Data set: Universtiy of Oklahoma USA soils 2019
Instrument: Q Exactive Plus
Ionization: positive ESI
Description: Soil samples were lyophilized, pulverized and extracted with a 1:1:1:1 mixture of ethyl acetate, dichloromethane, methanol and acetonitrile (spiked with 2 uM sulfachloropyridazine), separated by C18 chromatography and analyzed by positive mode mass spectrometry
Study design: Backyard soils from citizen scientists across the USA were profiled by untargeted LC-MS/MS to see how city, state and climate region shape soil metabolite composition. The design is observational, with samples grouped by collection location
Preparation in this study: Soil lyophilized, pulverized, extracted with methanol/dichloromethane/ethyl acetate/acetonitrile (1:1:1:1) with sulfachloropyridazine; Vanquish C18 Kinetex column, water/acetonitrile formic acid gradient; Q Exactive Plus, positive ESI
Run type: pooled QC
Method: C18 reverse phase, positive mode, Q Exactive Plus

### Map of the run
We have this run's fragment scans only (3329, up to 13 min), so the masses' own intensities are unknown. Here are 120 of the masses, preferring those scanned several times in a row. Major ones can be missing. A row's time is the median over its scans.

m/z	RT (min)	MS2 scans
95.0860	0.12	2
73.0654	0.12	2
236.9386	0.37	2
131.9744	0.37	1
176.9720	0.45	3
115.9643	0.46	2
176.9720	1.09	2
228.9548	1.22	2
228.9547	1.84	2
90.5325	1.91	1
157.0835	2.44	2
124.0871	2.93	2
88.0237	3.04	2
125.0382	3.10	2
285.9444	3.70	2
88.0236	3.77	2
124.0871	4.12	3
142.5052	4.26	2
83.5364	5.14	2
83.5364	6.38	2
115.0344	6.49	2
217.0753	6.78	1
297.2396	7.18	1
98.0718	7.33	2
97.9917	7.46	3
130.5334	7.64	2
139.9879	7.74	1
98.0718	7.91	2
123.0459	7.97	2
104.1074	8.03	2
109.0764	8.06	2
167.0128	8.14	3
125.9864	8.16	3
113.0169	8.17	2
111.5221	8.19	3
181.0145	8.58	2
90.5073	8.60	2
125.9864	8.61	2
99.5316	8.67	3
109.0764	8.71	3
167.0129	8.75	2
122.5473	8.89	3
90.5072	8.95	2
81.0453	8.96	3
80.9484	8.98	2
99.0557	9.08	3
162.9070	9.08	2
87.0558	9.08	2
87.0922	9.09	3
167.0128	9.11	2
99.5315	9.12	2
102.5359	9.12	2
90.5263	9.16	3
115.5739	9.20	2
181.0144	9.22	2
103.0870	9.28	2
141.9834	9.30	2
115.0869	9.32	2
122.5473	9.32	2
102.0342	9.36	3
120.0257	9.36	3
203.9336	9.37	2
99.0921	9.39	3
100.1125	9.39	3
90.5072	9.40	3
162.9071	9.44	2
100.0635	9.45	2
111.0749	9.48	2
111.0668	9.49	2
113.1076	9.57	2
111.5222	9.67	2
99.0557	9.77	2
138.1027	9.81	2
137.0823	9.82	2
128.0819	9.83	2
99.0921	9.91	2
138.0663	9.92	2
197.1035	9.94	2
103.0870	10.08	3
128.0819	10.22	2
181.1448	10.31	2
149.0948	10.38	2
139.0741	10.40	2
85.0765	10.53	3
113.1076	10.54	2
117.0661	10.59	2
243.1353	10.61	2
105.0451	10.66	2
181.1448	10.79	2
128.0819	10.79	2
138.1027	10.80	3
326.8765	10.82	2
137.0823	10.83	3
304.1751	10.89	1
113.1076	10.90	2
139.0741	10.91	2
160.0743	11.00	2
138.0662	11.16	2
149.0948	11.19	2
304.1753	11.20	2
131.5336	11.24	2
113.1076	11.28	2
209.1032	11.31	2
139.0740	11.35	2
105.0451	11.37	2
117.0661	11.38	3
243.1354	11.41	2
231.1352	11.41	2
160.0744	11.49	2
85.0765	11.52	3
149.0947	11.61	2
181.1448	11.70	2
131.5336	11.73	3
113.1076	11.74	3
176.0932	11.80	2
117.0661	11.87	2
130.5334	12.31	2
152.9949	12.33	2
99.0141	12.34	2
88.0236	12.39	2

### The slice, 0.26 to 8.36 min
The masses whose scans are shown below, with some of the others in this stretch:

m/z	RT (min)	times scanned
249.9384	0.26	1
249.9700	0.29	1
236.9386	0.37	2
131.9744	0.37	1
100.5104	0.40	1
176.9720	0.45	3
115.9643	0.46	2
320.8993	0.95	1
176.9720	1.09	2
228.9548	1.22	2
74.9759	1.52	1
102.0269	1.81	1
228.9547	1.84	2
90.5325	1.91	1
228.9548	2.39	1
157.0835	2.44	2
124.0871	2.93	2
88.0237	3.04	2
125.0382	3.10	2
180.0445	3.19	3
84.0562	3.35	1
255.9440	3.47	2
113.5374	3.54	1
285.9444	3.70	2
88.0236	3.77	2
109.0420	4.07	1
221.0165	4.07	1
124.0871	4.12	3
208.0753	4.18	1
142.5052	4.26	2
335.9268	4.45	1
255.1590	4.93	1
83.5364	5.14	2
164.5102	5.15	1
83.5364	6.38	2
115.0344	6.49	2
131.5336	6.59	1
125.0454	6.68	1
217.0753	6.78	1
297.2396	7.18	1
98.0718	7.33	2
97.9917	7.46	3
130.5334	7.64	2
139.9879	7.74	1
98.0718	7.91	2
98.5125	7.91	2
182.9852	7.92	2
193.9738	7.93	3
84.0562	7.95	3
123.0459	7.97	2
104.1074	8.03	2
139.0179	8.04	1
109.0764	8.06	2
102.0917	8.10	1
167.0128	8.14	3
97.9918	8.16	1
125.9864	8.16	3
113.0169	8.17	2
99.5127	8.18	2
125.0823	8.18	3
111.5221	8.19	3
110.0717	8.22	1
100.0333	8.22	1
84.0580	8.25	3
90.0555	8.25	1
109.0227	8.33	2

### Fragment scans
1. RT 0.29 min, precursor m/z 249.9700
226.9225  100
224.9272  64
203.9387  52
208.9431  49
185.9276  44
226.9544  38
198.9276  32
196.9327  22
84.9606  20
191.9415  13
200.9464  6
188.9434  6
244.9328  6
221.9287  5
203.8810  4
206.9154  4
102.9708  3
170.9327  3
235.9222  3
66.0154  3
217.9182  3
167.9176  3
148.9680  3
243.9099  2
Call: Likely inorganic or metal-containing ion.

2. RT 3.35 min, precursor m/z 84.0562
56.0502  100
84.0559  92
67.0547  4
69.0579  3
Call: C3H6N3+; most likely C3H5N3 as [M+H]+. No structure assigned.

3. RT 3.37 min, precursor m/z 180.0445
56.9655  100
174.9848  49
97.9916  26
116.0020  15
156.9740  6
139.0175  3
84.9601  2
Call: Reads as calcium adduct ion (CaC6H10N3O+).

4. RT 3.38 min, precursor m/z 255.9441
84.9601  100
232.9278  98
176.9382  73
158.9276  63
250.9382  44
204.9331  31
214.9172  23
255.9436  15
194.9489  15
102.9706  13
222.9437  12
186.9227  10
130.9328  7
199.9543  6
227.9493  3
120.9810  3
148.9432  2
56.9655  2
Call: Likely inorganic or metal-containing ion.

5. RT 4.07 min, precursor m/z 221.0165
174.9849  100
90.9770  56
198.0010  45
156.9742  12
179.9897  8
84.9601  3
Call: Likely inorganic or metal-containing ion.

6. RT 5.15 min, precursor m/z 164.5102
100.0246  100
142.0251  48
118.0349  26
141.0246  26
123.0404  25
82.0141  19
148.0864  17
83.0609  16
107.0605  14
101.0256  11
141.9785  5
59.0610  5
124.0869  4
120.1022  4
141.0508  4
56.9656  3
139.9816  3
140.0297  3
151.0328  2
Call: No confident match or formula.

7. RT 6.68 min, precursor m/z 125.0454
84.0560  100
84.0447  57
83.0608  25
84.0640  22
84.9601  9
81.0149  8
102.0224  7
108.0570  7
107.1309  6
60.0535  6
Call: Unknown.

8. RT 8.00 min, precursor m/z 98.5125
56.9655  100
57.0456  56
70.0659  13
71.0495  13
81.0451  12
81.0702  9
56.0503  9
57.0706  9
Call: No confident match or formula.

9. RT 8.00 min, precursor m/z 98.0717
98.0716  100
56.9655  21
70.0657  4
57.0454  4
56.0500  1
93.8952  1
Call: Fragments with one fitting formula: 70.0657 C4H8N+, 57.0454 C2H5N2+, 56.0500 C3H6N+. Often a marker: 70.0657 (proline immonium); isomers are possible.

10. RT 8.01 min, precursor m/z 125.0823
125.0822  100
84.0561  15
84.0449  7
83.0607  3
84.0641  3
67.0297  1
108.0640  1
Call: Fragments with one fitting formula: 84.0449 C4H6NO+, 83.0607 C4H7N2+, 67.0297 C3H3N2+. Often a marker: 84.0449 (glutamate or glutamine fragment); isomers are possible.

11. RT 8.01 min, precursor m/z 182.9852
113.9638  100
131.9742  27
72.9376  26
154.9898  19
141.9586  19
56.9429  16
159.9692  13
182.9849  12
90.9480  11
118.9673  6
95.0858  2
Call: Likely inorganic or metal-containing ion.

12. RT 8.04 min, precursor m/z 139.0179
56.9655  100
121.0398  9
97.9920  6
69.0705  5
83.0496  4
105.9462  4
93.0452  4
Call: Reads as calcium adduct ion (CaC4H7N2O+). A better scan would help confirm this.

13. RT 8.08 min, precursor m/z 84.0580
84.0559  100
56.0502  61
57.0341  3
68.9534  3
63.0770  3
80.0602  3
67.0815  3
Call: Fragments with one fitting formula: 57.0341 C3H5O+, 56.0502 C3H6N+.

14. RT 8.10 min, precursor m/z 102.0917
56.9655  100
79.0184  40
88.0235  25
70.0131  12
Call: Best ion formula, uncertain: C5H12NO+. This spectrum alone may not be enough to confirm it. Much of the strong signal is not assigned to this ion.

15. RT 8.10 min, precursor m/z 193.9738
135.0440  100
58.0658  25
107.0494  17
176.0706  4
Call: Unknown.

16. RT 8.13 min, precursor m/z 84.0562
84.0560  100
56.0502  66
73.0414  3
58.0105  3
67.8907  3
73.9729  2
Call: C3H6N3+; most likely C3H5N3 as [M+H]+. No structure assigned.

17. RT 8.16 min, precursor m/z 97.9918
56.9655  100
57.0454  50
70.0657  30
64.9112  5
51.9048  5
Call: Not annotated.

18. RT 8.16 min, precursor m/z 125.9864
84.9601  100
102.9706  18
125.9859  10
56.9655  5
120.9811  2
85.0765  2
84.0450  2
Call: Reads as calcium adduct ion (CaC3H4NO2+).

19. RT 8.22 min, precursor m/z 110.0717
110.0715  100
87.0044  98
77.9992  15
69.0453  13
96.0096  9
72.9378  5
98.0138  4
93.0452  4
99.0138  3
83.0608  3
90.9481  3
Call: C5H8N3+; most likely C5H7N3 as [M+H]+. No structure assigned.

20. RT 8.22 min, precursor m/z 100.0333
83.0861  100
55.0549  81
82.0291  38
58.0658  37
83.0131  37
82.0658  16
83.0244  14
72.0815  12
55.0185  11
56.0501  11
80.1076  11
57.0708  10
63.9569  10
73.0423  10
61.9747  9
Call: Fragments with one fitting formula: 55.0549 C4H7+.

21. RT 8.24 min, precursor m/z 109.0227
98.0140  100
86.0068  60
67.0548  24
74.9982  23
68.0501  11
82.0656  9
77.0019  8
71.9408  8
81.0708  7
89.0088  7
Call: Unassigned.

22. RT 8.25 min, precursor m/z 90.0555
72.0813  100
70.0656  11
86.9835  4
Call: The ion is C3H8NO2+. A better scan would help confirm this. Much of the strong signal is not assigned to this ion.

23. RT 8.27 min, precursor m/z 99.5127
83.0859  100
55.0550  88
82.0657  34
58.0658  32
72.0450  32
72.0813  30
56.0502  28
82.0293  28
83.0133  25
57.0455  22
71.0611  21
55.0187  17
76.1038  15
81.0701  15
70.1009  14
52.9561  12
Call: No annotation.

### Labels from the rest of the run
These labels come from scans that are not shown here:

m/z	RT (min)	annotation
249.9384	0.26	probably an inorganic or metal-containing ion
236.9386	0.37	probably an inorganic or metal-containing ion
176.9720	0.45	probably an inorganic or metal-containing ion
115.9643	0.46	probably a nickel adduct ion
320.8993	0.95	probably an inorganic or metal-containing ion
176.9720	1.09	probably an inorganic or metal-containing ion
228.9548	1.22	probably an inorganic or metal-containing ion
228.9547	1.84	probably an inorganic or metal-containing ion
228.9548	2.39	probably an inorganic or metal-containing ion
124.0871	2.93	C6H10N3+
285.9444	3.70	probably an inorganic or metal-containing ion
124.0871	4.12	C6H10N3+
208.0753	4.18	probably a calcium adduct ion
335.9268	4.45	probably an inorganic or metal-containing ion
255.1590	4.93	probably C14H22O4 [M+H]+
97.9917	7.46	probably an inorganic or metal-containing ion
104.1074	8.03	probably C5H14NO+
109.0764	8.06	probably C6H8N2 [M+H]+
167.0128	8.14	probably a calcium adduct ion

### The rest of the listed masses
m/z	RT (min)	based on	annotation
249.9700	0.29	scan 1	probably an inorganic or metal-containing ion
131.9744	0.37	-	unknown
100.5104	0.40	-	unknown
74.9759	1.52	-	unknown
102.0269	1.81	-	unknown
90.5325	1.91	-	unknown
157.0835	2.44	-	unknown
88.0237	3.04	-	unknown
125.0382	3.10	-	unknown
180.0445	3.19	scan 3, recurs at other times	probably a calcium adduct ion (perhaps background, or a peak's tail)
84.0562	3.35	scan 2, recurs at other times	probably C3H5N3 [M+H]+ (perhaps background, or a peak's tail)
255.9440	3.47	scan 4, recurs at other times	probably an inorganic or metal-containing ion (perhaps background, or a peak's tail)
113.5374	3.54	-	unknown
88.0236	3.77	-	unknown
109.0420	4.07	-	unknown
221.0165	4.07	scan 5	probably an inorganic or metal-containing ion
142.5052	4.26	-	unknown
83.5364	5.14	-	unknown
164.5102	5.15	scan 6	unknown
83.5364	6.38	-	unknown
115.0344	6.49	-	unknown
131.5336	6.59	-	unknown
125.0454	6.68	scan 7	unknown
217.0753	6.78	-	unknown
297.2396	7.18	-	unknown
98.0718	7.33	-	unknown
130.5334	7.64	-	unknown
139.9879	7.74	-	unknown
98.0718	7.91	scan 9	unknown
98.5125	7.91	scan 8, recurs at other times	unknown (perhaps background, or a peak's tail)
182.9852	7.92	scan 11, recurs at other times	probably an inorganic or metal-containing ion (perhaps background, or a peak's tail)
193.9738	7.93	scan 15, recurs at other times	unknown (perhaps background, or a peak's tail)
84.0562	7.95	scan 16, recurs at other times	probably C3H5N3 [M+H]+ (perhaps background, or a peak's tail)
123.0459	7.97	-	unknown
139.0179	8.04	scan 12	probably a calcium adduct ion
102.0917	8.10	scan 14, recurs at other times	tentatively C5H12NO+ (the spectrum may be mixed) (perhaps background, or a peak's tail)
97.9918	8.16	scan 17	unknown
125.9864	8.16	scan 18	probably a calcium adduct ion
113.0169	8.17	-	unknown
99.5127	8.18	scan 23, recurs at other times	unknown (perhaps background, or a peak's tail)
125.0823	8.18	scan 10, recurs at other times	unknown (perhaps background, or a peak's tail)
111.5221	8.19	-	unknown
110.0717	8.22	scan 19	probably C5H7N3 [M+H]+
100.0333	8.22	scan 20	unknown
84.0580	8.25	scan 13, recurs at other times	unknown (perhaps background, or a peak's tail)
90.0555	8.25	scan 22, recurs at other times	probably C3H8NO2+ (the spectrum may be mixed) (perhaps background, or a peak's tail)
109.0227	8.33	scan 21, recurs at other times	unknown (perhaps background, or a peak's tail)